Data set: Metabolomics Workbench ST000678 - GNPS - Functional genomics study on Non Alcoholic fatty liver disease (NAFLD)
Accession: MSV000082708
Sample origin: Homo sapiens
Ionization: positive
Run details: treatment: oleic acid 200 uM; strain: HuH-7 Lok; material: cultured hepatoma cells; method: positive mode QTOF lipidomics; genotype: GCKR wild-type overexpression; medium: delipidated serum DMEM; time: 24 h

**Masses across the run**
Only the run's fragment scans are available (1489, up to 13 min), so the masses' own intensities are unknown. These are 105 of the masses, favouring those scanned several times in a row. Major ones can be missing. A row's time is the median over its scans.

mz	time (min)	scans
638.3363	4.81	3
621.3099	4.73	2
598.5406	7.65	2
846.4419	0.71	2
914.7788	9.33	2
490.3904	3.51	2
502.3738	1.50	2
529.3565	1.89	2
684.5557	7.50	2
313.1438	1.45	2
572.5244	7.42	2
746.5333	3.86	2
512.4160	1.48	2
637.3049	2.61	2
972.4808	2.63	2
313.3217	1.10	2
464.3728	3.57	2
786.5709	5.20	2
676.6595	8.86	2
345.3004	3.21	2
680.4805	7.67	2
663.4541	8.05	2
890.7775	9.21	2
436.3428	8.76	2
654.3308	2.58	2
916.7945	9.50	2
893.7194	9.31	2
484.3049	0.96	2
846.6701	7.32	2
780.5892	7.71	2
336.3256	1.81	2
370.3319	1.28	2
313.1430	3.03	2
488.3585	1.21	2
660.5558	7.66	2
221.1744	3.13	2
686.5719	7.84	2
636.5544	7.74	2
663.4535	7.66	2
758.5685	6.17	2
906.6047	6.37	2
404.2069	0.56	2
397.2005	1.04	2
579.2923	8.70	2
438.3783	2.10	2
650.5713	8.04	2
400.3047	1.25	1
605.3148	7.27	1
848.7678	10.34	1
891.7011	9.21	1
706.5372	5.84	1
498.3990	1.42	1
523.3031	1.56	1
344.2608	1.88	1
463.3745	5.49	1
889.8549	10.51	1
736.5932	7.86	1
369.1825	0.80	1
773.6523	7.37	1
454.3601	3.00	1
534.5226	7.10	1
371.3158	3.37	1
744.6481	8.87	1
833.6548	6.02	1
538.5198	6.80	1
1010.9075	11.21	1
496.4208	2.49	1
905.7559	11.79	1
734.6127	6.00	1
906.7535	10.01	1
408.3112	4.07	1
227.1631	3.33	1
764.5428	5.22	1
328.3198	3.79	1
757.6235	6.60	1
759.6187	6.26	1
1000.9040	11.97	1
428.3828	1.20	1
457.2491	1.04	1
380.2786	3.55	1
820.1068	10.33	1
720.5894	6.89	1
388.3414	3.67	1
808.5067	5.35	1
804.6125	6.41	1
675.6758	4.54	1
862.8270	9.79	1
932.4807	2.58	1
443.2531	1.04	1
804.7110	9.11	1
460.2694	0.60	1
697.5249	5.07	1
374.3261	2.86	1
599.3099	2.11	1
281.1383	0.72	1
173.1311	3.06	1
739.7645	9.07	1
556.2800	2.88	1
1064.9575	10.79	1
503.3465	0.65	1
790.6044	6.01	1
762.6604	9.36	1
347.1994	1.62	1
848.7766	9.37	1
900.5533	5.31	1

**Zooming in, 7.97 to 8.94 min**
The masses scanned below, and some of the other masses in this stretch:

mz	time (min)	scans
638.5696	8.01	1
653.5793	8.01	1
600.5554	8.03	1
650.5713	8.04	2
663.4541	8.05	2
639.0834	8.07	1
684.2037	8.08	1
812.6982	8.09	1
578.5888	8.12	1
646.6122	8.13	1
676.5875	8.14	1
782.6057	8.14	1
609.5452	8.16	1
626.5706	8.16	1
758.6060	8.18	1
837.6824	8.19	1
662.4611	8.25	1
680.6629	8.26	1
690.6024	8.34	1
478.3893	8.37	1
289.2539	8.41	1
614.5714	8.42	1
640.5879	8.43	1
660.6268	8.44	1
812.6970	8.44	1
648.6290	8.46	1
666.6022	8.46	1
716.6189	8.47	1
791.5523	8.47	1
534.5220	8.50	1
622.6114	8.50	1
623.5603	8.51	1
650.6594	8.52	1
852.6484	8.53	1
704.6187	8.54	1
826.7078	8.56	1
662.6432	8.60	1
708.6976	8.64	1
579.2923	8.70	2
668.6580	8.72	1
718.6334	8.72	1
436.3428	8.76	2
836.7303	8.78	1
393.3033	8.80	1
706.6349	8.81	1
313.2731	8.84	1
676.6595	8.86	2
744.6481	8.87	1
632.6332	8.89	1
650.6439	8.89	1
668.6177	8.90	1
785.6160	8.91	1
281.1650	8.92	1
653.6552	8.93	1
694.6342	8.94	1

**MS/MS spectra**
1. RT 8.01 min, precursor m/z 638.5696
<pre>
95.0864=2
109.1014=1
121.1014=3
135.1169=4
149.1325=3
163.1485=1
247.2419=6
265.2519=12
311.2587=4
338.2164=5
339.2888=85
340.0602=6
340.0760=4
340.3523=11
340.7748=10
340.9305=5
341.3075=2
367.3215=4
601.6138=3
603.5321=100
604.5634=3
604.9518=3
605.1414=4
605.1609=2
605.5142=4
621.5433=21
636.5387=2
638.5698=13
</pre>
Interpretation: The fragments point to diacylglycerol: DG 18:1_18:1, C39H72O5, [M+NH4]+.
Fragment ions:
  638.5698 C39H76NO5+ precursor
  621.5433 C39H73O5+
  603.5321 C39H71O4+
  339.2888 C21H39O3+
  265.2519 C18H33O+
  247.2419 C18H31+

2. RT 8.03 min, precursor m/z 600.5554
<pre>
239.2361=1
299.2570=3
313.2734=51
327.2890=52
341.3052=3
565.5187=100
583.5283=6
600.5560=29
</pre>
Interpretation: diacylglycerol; DG 16:0_17:0; C36H70O5; [M+NH4]+.
Fragment ions:
  600.5560 C36H74NO5+ precursor
  583.5283 C36H71O5+
  565.5187 C36H69O4+
  327.2890 C20H39O3+
  313.2734 C19H37O3+

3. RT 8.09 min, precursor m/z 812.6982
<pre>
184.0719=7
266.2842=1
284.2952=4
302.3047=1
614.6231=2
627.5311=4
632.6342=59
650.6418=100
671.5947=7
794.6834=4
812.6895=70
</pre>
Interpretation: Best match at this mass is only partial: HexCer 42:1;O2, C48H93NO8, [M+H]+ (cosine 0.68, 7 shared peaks). No formula scored well. Losses from the precursor: C6H12O6 to 632.6342.

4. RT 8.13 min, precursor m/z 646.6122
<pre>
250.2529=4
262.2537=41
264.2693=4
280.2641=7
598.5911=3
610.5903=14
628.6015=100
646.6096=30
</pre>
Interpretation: Likely formula C42H79NO3 ([M+H]+, ion C42H80NO3+). Class: Sphingolipids.
Fragment ions:
  646.6096 C42H80NO3+ precursor
  628.6015 C42H78NO2+
  610.5903 C42H76NO+
  280.2641 C18H34NO+
  262.2537 C18H32N+

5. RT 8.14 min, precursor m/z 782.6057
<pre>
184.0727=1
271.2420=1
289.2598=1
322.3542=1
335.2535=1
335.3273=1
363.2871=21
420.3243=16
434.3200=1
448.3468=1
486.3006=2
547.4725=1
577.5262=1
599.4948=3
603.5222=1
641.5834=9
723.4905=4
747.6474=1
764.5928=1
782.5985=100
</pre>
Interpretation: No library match. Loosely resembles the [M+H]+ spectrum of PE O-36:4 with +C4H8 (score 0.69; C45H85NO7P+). No formula scored well.

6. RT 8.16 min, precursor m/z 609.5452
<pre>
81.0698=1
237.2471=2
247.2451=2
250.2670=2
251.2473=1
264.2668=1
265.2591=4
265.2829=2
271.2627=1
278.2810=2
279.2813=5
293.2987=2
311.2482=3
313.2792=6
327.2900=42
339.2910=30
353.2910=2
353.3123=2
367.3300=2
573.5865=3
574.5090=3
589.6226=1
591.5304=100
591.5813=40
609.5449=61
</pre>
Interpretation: Tentative composition C38H73O5+. This scan alone may not settle the call.
Fragment ions:
  609.5449 C38H73O5+ precursor
  591.5304 C38H71O4+
  339.2910 C21H39O3+
  327.2900 C20H39O3+

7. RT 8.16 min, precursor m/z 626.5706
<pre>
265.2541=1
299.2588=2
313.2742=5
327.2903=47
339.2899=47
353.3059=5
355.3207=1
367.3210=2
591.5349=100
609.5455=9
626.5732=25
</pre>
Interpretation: Fragments are those of a diacylglycerol. Mass fits DG 17:0_18:1, C38H72O5, as [M+NH4]+.
Fragment ions:
  626.5732 C38H76NO5+ precursor
  609.5455 C38H73O5+
  591.5349 C38H71O4+
  353.3059 C22H41O3+
  339.2899 C21H39O3+
  327.2903 C20H39O3+
  313.2742 C19H37O3+

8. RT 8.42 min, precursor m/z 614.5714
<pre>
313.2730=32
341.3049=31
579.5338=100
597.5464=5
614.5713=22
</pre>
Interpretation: Likely formula C37H72O5 ([M+NH4]+, ion C37H76NO5+). Class: Glycerolipids.
Fragment ions:
  614.5713 C37H76NO5+ precursor
  597.5464 C37H73O5+
  579.5338 C37H71O4+
  341.3049 C21H41O3+
  313.2730 C19H37O3+

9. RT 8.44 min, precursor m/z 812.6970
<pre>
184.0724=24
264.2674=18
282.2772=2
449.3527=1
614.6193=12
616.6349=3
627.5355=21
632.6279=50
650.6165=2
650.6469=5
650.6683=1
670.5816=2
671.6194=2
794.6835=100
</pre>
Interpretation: Likely formula C48H93NO8 ([M+H]+, ion C48H94NO8+). Class: Sphingolipids.
Fragment ions:
  794.6835 C48H92NO7+
  650.6469 C42H84NO3+
  632.6279 C46H80+•
  614.6193 C42H80NO+
  264.2674 C18H34N+

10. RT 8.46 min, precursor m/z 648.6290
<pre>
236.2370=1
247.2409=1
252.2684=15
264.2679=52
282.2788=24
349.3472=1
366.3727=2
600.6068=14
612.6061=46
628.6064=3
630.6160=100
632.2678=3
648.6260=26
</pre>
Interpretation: Fragments are those of a ceramide. Mass fits Cer 18:1;O2/24:1, C42H81NO3, as [M+H]+.
Fragment ions:
  648.6260 C42H82NO3+ precursor
  630.6160 C42H80NO2+
  612.6061 C42H78NO+
  600.6068 C41H78NO+
  282.2788 C18H36NO+
  264.2679 C18H34N+
  252.2684 C17H34N+

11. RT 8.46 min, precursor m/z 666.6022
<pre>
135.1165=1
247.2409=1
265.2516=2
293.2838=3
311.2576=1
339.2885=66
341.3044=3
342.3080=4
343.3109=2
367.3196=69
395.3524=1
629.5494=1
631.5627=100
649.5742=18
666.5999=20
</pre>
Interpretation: DG 18:1_20:1, C41H76O5, [M+NH4]+; diacylglycerol by its class-specific fragments.
Fragment ions:
  666.5999 C41H80NO5+ precursor
  649.5742 C41H77O5+
  631.5627 C41H75O4+
  367.3196 C23H43O3+
  339.2885 C21H39O3+

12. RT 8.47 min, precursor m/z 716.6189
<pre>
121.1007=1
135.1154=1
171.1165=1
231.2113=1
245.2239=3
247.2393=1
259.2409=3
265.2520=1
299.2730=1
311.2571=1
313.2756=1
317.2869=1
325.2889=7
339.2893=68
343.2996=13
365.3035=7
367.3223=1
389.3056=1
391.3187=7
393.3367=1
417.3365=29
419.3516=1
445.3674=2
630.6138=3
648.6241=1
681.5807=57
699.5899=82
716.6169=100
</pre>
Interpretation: The fragments point to diacylglycerol: DG 18:1_24:4, C45H78O5, [M+NH4]+.
Fragment ions:
  716.6169 C45H82NO5+ precursor
  699.5899 C45H79O5+
  681.5807 C45H77O4+
  417.3365 C27H45O3+
  391.3187 C25H43O3+
  365.3035 C23H41O3+
  343.2996 C24H39O+
  339.2893 C21H39O3+
  325.2889 C24H37+

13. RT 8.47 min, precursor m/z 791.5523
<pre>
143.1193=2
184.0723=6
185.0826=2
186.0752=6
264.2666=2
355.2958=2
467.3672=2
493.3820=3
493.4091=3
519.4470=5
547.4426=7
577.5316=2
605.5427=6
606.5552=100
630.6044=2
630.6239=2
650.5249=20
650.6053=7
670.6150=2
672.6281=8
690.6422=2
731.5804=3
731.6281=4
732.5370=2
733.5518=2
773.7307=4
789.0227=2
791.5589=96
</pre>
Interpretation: Likely the lipid PS 35:2 (C41H76NO10P, [M+NH4]+).
Fragment ions:
  791.5589 C41H80N2O10P+ precursor
  606.5552 C35H77NO4P+
  186.0752 C8H12NO4+
  184.0723 C5H15NO4P+

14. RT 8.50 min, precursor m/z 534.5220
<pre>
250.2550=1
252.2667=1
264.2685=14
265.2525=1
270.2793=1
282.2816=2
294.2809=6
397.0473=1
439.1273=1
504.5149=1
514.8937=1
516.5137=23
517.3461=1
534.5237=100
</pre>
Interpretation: Fragments are those of a ceramide. Mass fits Cer 18:1;O2/17:0, C35H69NO3, as [M+H-H2O]+.
Fragment ions:
  534.5237 C35H68NO2+ precursor
  516.5137 C35H66NO+
  504.5149 C34H66NO+
  294.2809 C19H36NO+
  264.2685 C18H34N+
  252.2667 C17H34N+

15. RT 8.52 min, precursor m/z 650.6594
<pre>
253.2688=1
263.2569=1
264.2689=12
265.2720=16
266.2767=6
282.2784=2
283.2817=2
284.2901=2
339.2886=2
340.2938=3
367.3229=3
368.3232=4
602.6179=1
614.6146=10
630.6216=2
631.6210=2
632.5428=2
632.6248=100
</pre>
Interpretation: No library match. Tentative formulas, best first: C46H84N+ 0.11.

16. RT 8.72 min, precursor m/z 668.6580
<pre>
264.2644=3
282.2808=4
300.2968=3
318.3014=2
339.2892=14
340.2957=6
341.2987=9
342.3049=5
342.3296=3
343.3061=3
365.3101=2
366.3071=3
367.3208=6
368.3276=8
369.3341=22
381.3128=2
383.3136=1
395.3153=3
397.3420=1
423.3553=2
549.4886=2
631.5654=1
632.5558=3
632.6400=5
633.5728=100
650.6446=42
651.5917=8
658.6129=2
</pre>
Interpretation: Composition C42H86NO4+; not identified further.

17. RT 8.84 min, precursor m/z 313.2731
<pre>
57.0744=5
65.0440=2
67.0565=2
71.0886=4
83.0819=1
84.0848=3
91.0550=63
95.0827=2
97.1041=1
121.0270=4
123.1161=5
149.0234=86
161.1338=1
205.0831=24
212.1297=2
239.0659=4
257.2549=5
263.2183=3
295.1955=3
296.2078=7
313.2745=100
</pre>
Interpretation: Tentative composition C19H37O3+. Possibly formed in the source.

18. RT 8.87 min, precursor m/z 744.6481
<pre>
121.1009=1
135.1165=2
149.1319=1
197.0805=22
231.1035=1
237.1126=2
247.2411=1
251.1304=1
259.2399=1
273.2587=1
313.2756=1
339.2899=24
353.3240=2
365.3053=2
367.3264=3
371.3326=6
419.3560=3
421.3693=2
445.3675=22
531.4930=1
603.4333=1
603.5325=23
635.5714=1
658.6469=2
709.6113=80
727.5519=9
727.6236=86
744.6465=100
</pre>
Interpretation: diacylglycerol; DG 18:1_26:4; C47H82O5; [M+NH4]+.
Fragment ions:
  744.6465 C47H86NO5+ precursor
  727.6236 C47H83O5+
  709.6113 C47H81O4+
  603.5325 C39H71O4+
  445.3675 C29H49O3+
  371.3326 C26H43O+
  339.2899 C21H39O3+
  197.0805 C10H13O4+

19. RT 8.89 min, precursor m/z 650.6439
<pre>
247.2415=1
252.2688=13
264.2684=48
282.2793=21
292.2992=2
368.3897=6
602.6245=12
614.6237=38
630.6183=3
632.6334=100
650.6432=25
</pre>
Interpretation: Cer 18:1;O2/24:0, C42H83NO3, [M+H]+; ceramide by its class-specific fragments.
Fragment ions:
  650.6432 C42H84NO3+ precursor
  632.6334 C42H82NO2+
  614.6237 C42H80NO+
  602.6245 C41H80NO+
  368.3897 C24H50NO+
  282.2793 C18H36NO+
  264.2684 C18H34N+
  252.2688 C17H34N+

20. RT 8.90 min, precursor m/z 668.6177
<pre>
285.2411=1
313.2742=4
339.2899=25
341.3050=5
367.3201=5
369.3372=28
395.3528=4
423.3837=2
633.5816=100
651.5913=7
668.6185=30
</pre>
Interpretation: The fragments point to diacylglycerol: DG 18:1_20:0, C41H78O5, [M+NH4]+.
Fragment ions:
  668.6185 C41H82NO5+ precursor
  651.5913 C41H79O5+
  633.5816 C41H77O4+
  395.3528 C25H47O3+
  369.3372 C23H45O3+
  367.3201 C23H43O3+
  341.3050 C21H41O3+
  339.2899 C21H39O3+
  313.2742 C19H37O3+

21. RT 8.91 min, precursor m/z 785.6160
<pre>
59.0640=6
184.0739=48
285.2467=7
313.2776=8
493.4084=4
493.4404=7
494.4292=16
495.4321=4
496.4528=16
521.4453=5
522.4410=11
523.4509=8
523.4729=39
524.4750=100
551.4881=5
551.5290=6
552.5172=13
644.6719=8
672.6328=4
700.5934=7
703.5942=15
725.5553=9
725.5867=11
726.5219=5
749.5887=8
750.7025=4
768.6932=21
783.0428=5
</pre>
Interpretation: Likely the lipid PC O-36:4 (C44H82NO7P, [M+NH4]+).
Fragment ions:
  725.5867 C43H82O6P+
  725.5553 C41H78N2O6P+
  551.4881 C30H68N2O4P+
  184.0739 C5H15NO4P+

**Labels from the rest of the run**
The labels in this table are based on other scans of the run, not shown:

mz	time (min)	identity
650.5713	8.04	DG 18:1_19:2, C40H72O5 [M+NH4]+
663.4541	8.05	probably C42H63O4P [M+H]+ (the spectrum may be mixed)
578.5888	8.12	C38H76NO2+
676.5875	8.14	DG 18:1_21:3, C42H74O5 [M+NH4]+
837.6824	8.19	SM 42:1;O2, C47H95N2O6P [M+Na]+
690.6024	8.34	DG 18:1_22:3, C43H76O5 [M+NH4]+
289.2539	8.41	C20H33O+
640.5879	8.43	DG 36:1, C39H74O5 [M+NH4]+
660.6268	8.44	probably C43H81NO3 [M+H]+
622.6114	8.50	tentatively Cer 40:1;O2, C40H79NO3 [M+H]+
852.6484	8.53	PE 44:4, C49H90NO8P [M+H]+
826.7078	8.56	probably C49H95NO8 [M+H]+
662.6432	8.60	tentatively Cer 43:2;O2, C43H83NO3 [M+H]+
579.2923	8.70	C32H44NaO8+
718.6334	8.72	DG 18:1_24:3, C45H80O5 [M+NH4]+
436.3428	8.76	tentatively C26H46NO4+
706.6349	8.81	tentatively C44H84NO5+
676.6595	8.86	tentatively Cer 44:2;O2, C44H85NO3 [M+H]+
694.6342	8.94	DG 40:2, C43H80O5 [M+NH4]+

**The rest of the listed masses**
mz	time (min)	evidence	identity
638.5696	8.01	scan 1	DG 18:1_18:1, C39H72O5 [M+NH4]+
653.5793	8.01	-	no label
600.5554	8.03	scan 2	DG 16:0_17:0, C36H70O5 [M+NH4]+
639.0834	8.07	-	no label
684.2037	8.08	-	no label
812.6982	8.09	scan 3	no label
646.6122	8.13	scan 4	probably C42H79NO3 [M+H]+
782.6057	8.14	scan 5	no label
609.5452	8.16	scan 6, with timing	probably [M+H]+ of the molecule that gives 626.5706 (DG 17:0_18:1)
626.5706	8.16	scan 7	DG 17:0_18:1, C38H72O5 [M+NH4]+
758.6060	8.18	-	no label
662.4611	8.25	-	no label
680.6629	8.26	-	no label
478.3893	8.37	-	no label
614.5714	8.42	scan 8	probably C37H72O5 [M+NH4]+
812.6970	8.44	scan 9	probably C48H93NO8 [M+H]+
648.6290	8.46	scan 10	Cer 18:1;O2/24:1, C42H81NO3 [M+H]+
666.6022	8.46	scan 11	DG 18:1_20:1, C41H76O5 [M+NH4]+
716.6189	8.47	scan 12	DG 18:1_24:4, C45H78O5 [M+NH4]+
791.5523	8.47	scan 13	likely PS 35:2, C41H76NO10P [M+NH4]+
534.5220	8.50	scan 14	Cer 18:1;O2/17:0, C35H69NO3 [M+H-H2O]+
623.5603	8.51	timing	probably [M+H]+ of the molecule that gives 640.5879 (DG 36:1)
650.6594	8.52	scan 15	no label
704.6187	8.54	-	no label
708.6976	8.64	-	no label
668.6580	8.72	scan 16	probably C42H86NO4+
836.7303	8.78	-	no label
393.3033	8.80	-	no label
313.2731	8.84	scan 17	tentatively C19H37O3+
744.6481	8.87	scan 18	DG 18:1_26:4, C47H82O5 [M+NH4]+
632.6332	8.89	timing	probably [M+H-H2O]+ of the molecule that gives 650.6439 (Cer 18:1;O2/24:0)
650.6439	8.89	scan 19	Cer 18:1;O2/24:0, C42H83NO3 [M+H]+
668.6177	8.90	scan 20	DG 18:1_20:0, C41H78O5 [M+NH4]+
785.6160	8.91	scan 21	likely PC O-36:4, C44H82NO7P [M+NH4]+
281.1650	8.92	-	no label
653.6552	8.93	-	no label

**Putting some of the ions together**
- At 8.16 min, 2 masses probably come from one molecule, DG 17:0_18:1 (C38H72O5): 626.5706 [M+NH4]+ and 609.5452 [M+H]+.
- At 8.43 min, 2 masses probably come from one molecule, DG 36:1 (C39H74O5): 640.5879 [M+NH4]+ and 623.5603 [M+H]+.
- At 8.89 min, 2 masses probably come from one molecule, Cer 18:1;O2/24:0 (C42H83NO3): 650.6439 [M+H]+ and 632.6332 [M+H-H2O]+.